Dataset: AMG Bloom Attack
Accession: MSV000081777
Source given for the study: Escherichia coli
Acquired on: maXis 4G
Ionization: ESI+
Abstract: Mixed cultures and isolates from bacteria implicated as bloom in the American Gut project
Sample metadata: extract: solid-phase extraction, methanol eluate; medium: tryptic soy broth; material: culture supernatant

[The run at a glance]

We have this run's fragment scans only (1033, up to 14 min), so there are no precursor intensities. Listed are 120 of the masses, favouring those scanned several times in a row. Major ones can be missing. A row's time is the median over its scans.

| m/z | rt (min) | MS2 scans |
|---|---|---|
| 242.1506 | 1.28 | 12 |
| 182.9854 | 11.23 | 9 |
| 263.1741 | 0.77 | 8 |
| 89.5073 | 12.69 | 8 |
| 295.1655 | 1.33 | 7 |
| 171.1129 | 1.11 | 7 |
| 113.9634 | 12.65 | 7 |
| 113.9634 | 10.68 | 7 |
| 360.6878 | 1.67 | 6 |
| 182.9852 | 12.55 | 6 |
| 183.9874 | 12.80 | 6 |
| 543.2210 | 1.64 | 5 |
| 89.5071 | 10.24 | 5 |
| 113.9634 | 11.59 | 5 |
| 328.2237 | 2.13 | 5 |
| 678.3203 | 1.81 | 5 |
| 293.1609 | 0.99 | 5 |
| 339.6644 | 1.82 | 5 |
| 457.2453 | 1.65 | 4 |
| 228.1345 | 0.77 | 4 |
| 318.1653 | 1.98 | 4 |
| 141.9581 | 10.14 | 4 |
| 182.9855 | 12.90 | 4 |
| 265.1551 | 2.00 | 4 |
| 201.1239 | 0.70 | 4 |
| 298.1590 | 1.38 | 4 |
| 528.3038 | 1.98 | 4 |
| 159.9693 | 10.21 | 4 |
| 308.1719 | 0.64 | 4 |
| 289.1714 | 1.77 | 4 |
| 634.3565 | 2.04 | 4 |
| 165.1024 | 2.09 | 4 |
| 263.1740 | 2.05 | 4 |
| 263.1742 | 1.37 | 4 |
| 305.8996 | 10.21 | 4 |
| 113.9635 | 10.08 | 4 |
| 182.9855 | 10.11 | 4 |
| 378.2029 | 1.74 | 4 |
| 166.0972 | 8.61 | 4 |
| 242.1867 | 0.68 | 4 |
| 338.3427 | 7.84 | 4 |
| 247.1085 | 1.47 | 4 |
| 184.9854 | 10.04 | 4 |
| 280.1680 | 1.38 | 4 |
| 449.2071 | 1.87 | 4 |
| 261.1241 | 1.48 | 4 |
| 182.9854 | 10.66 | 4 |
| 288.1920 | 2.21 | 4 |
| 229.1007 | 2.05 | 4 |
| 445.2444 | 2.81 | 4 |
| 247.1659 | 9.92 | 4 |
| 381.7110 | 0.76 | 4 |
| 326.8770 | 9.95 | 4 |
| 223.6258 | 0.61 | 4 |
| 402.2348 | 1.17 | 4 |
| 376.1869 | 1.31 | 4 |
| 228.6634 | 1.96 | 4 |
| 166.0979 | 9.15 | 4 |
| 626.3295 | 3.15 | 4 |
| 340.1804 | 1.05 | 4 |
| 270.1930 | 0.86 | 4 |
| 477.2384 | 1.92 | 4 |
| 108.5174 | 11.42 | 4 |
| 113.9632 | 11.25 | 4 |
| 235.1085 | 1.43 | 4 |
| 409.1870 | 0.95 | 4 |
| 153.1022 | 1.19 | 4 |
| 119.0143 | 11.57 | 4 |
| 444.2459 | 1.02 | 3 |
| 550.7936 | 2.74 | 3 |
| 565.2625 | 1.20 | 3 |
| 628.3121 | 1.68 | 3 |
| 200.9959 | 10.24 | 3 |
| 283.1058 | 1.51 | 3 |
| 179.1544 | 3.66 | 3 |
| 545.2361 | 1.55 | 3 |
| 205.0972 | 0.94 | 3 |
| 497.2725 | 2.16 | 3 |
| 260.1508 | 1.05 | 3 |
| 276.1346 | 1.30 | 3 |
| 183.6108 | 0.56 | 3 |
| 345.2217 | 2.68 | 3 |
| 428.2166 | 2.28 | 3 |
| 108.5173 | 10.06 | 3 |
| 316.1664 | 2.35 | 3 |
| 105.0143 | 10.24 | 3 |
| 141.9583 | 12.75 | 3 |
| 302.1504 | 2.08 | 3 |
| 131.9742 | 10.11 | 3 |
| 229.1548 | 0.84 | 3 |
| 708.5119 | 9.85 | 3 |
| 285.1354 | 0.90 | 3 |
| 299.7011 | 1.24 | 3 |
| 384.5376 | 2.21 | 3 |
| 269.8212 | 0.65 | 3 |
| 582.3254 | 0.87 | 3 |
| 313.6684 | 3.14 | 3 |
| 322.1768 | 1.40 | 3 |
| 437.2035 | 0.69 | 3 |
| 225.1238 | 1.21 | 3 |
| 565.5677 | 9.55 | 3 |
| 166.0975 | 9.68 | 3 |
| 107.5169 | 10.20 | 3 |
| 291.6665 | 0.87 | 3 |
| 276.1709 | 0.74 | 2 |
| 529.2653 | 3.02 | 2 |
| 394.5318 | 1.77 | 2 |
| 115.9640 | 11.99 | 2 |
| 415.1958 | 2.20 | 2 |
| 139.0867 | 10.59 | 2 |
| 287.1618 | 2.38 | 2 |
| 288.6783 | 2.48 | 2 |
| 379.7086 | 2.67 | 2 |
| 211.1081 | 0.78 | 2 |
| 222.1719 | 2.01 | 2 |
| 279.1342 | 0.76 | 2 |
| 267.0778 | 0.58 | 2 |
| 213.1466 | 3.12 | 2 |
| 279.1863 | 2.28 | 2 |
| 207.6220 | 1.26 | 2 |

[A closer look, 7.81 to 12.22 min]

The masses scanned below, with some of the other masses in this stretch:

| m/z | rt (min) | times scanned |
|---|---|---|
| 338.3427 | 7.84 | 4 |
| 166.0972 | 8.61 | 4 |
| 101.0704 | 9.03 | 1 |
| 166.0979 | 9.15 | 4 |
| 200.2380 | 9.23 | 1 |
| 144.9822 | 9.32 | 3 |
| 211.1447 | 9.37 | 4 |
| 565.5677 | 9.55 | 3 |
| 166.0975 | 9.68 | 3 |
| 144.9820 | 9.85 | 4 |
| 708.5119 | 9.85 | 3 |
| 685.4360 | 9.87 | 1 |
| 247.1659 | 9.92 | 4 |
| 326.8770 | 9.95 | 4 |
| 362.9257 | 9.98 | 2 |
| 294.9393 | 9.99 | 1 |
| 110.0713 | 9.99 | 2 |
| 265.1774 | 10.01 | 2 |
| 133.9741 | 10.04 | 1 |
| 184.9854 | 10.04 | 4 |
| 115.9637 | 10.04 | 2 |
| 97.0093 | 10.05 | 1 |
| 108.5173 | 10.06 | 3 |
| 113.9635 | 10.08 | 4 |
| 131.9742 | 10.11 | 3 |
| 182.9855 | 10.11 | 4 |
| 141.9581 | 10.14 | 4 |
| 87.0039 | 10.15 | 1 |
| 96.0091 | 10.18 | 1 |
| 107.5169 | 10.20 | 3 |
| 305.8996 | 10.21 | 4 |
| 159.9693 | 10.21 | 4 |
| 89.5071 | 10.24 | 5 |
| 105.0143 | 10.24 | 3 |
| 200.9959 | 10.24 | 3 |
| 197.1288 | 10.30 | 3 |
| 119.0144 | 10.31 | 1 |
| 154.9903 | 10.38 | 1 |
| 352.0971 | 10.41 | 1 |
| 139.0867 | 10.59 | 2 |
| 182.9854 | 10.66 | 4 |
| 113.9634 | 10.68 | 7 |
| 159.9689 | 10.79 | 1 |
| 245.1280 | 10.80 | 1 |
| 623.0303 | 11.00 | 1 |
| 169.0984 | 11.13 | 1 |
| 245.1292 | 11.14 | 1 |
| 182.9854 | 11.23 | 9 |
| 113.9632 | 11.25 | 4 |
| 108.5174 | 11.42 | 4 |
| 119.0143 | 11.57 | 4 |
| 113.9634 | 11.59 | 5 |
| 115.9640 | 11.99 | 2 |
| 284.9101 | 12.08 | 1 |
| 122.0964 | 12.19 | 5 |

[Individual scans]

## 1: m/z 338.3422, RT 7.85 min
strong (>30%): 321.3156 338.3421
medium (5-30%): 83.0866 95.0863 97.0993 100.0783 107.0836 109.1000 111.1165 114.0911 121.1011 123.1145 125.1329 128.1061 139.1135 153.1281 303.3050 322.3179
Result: Lipid FA 22:1 amide (C22H43NO, [M+H]+); chains and positions are not fixed.
Assigned peaks:
  83.0866 = C6H11+
  95.0863 = C7H11+
  97.0993 = C7H13+
  107.0836 = C8H11+
  109.1000 = C8H13+
  111.1165 = C8H15+
  114.0911 = C6H12NO+
  121.1011 = C9H13+
  125.1329 = C9H17+
  128.1061 = C7H14NO+
  153.1281 = C10H17O+
  303.3050 = C22H39+ loss of H2O + NH3
  321.3156 = C22H41O+ loss of NH3
  338.3421 = C22H44NO+ (precursor)

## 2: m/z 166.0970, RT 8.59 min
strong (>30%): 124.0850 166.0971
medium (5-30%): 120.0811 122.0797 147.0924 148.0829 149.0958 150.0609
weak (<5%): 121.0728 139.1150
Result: C8H12N3O+; most likely C8H11N3O as [M+H]+. No structure assigned.
Assigned peaks:
  124.0850 = C6H10N3+ loss of C2H2O
  166.0971 = C8H12N3O+ (precursor)

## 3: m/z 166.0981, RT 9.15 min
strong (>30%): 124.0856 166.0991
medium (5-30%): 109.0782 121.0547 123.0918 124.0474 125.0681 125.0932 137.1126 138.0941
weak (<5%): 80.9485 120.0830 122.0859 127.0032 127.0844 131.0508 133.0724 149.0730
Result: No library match. Ranked ion formulas (unconfirmed): C8H12N3O+ 0.57. If right, neutral C8H11N3O, [M+H]+. If C8H12N3O+: assigned ions: 124.0856 C6H10N3+, 123.0918 C7H11N2+. Neutral losses: HNCO to 123.0918.

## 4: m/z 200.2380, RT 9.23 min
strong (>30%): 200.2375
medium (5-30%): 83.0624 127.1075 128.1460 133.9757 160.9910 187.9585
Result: Composition C13H30N+; not identified further. A better scan would help confirm this.

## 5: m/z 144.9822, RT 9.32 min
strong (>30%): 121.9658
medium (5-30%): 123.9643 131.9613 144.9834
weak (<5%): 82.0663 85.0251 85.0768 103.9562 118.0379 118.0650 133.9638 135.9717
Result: Likely inorganic or metal-containing ion.

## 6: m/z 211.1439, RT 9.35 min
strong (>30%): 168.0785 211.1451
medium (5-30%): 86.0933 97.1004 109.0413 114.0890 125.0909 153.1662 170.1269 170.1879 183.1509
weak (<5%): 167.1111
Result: Composition C11H19N2O2+; not identified further. A better scan would help confirm this.

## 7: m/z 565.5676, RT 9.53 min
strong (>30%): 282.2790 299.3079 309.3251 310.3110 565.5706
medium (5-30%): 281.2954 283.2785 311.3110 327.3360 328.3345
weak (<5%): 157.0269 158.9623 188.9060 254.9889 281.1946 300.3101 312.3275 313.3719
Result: Likely N-[2-(hexadecanoylamino)ethyl]octadecanamide, CCCCCCCCCCCCCCCCCC(=O)NCCNC(=O)CCCCCCCCCCCCCCC or a close isomer (C36H72N2O2, [M+H]+).
Assigned peaks:
  281.2954 = C18H37N2+
  282.2790 = C18H36NO+
  299.3079 = C18H39N2O+
  309.3251 = C20H41N2+
  310.3110 = C20H40NO+
  327.3360 = C20H43N2O+
  565.5706 = C36H73N2O2+ (precursor)

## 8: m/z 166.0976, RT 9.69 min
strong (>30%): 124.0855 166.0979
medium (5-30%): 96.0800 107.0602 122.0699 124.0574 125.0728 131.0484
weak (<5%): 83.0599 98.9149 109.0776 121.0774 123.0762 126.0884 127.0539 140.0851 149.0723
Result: Ion formula probably C8H12N3O+.
Possible structures for C8H11N3O [M+H]+ (probability):
  N-(4,6-dimethylpyrimidin-2-yl)acetamide, CC(=O)Nc1nc(C)cc(C)n1: 10%
  none of these: 90%
Assigned peaks:
  96.0800 = C6H10N+ loss of C2H2N2O
  107.0602 = C6H7N2+ loss of C2H5NO
  122.0699 = C6H8N3+ loss of C2H4O
  124.0855 = C6H10N3+ loss of C2H2O
  166.0979 = C8H12N3O+ (precursor)

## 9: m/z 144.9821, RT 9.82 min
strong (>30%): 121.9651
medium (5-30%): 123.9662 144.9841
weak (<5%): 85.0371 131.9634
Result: Likely inorganic or metal-containing ion.

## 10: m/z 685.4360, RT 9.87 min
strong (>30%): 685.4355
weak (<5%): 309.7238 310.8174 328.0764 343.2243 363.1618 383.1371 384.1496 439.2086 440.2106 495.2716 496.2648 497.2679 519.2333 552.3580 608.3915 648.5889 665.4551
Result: Ion formula probably C42H63NaO4P+. Another ion of the same compound would help confirm this.

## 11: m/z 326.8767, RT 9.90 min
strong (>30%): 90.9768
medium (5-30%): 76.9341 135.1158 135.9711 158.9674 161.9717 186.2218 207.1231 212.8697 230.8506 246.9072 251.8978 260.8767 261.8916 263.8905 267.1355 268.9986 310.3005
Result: Probably not a sample metabolite as such: salt cluster ion, C2H6O6Cl2Na4K+. A better scan would help confirm this.

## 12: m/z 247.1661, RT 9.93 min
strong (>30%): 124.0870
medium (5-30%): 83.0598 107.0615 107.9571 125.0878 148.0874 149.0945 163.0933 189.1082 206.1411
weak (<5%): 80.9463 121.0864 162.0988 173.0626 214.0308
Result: Composition C12H19N6+; not identified further.
Assigned peaks:
  83.0598 = C4H7N2+
  107.0615 = C6H7N2+
  124.0870 = C6H10N3+
  148.0874 = C8H10N3+ loss of C4H9N3
  206.1411 = C10H16N5+ loss of C2H3N

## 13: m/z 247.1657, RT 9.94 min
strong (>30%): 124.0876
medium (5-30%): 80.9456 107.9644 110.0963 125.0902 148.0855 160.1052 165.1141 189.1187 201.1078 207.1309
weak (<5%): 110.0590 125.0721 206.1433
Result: Composition C12H19N6+; not identified further. A better scan would help confirm this.
Assigned peaks:
  110.0963 = C7H12N+
  124.0876 = C6H10N3+
  148.0855 = C8H10N3+ loss of C4H9N3
  165.1141 = C8H13N4+ loss of C4H6N2

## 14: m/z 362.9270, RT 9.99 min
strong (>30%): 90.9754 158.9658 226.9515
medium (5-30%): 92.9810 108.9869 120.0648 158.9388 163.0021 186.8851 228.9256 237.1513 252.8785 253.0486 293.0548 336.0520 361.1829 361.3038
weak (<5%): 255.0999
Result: Likely salt cluster ion.

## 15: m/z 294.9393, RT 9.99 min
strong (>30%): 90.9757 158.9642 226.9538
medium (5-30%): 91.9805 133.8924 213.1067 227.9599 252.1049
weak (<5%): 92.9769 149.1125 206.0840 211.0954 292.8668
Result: Likely salt cluster ion.

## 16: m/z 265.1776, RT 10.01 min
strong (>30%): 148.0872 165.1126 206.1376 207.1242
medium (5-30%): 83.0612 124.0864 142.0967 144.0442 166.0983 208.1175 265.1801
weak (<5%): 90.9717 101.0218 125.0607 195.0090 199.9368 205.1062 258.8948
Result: Ion formula probably C12H21N6O+. Another ion of the same compound would help confirm this.
Assigned peaks:
  83.0612 = C4H7N2+
  124.0864 = C6H10N3+
  142.0967 = C6H12N3O+
  144.0442 = C9H6NO+
  148.0872 = C8H10N3+
  165.1126 = C8H13N4+
  166.0983 = C8H12N3O+ loss of C4H9N3
  206.1376 = C10H16N5+ loss of C2H5NO
  207.1242 = C10H15N4O+ loss of C2H6N2
  208.1175 = C9H14N5O+ loss of C3H7N

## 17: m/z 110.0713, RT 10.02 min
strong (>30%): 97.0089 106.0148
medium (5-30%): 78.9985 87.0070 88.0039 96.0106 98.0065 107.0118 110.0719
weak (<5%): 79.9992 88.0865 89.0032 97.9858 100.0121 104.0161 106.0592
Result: C5H8N3+; most likely C5H7N3 as [M+H]+. No structure assigned. Much of the strong signal is not assigned to this ion.

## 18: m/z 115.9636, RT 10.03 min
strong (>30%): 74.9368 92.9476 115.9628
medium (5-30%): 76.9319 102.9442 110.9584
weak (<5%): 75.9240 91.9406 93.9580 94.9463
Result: Likely inorganic or metal-containing ion.

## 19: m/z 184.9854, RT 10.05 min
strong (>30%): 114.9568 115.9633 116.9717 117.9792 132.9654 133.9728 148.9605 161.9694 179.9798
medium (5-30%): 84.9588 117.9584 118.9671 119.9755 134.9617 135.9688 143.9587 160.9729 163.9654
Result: Likely inorganic or metal-containing ion.

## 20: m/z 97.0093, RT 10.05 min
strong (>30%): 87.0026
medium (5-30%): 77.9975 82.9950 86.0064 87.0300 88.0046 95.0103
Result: Ion formula probably C2H3F2O2+. A better scan would help confirm this. Much of the strong signal is not assigned to this ion.

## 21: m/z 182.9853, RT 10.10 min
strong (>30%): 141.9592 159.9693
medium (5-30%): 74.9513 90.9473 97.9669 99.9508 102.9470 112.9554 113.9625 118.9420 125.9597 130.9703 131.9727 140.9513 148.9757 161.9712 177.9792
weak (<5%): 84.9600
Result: Likely inorganic or metal-containing ion.

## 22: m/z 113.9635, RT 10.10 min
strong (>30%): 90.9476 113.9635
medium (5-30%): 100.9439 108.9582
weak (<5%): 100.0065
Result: Likely inorganic or metal-containing ion.

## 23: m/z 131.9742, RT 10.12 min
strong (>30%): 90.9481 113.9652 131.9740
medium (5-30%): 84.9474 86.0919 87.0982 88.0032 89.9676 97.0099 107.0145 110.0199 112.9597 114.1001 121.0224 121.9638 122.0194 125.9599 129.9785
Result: Probably not a sample metabolite as such: iron adduct ion, FeC2H6NO2+. A better scan would help confirm this.

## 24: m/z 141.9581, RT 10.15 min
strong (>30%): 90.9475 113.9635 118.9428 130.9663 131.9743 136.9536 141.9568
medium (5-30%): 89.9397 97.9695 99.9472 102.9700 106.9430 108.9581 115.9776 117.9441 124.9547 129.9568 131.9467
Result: Likely inorganic or metal-containing ion.

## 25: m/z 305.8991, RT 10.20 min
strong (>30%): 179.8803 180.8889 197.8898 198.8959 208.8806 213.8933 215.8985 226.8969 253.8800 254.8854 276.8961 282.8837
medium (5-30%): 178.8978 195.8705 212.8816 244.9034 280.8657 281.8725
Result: Likely inorganic or metal-containing ion. A better scan would help confirm this.

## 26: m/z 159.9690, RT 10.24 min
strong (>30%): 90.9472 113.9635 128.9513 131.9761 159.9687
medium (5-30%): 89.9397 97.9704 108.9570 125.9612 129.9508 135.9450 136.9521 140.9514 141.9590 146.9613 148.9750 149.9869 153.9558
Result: Likely inorganic or metal-containing ion. A better scan would help confirm this.

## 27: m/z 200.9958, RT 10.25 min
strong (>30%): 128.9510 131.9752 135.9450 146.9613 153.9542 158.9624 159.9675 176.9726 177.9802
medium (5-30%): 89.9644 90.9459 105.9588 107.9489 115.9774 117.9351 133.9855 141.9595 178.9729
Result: Likely inorganic or metal-containing ion.

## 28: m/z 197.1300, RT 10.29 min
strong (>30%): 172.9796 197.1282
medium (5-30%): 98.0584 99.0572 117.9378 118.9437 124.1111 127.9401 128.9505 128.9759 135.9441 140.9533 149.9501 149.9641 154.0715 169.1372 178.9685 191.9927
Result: Ion formula probably C10H17N2O2+. A better scan would help confirm this.

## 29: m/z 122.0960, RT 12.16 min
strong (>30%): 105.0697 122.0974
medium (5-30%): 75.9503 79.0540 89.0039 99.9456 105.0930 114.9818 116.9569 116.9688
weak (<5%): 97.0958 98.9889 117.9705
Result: Composition C8H12N+; not identified further.
Assigned peaks:
  79.0540 = C6H7+ loss of C2H5N
  105.0697 = C8H9+ loss of NH3
  122.0974 = C8H12N+ (precursor)

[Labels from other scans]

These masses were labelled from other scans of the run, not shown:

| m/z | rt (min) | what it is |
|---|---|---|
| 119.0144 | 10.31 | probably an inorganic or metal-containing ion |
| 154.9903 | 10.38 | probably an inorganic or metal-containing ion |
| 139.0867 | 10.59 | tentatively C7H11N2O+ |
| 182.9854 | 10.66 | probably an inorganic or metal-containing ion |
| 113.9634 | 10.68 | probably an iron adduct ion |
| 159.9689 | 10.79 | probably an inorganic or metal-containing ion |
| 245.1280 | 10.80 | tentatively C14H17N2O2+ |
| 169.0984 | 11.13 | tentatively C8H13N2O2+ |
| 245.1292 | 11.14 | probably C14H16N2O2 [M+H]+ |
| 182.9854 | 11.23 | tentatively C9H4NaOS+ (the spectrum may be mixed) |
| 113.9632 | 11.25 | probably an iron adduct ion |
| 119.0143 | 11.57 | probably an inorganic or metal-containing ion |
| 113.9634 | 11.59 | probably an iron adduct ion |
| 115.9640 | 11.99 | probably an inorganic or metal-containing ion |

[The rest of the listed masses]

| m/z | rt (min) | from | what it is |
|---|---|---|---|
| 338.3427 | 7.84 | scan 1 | FA 22:1 amide, C22H43NO [M+H]+, usually a lab contaminant |
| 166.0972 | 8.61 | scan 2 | probably C8H11N3O [M+H]+ |
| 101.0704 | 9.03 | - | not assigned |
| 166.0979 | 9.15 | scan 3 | not assigned |
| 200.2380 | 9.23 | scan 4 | probably C13H30N+ |
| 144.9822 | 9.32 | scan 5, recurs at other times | probably an inorganic or metal-containing ion (perhaps background, or a peak's tail) |
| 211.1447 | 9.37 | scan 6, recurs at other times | probably C11H19N2O2+ (perhaps background, or a peak's tail) |
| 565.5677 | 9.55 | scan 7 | likely N-[2-(hexadecanoylamino)ethyl]octadecanamide or an isomer, C36H72N2O2 [M+H]+, usually a lab contaminant |
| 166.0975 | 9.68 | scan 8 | tentatively C8H12N3O+ |
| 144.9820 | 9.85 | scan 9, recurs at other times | probably an inorganic or metal-containing ion (perhaps background, or a peak's tail) |
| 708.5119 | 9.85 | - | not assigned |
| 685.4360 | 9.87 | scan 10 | tentatively C42H63NaO4P+ |
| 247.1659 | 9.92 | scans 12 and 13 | C12H19N6+ |
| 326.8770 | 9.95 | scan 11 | probably a salt cluster ion |
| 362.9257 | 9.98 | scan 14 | probably a salt cluster ion |
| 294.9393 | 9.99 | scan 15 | probably a salt cluster ion |
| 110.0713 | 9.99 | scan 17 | probably C5H7N3 [M+H]+ (the spectrum may be mixed) |
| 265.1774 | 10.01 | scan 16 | tentatively C12H21N6O+ |
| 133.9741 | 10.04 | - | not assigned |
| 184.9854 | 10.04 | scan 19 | probably an inorganic or metal-containing ion |
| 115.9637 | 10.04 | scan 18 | probably an inorganic or metal-containing ion |
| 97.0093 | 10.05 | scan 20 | tentatively C2H3F2O2+ (the spectrum may be mixed) |
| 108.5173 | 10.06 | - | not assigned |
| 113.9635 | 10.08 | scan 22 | probably an inorganic or metal-containing ion |
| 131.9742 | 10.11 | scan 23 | probably an iron adduct ion |
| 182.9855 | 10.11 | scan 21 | probably an inorganic or metal-containing ion |
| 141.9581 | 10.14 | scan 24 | probably an inorganic or metal-containing ion |
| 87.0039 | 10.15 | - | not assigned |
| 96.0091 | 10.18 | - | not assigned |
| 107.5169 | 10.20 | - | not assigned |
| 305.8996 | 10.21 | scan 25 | probably an inorganic or metal-containing ion |
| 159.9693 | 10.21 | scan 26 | probably an inorganic or metal-containing ion |
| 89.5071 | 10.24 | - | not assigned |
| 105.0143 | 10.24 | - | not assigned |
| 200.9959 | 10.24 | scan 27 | probably an inorganic or metal-containing ion |
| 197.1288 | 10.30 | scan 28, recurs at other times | tentatively C10H17N2O2+ (perhaps background, or a peak's tail) |
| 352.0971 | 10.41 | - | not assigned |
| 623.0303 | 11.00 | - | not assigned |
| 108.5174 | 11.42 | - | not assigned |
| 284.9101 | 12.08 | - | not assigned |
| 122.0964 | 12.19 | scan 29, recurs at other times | C8H12N+ (perhaps background, or a peak's tail) |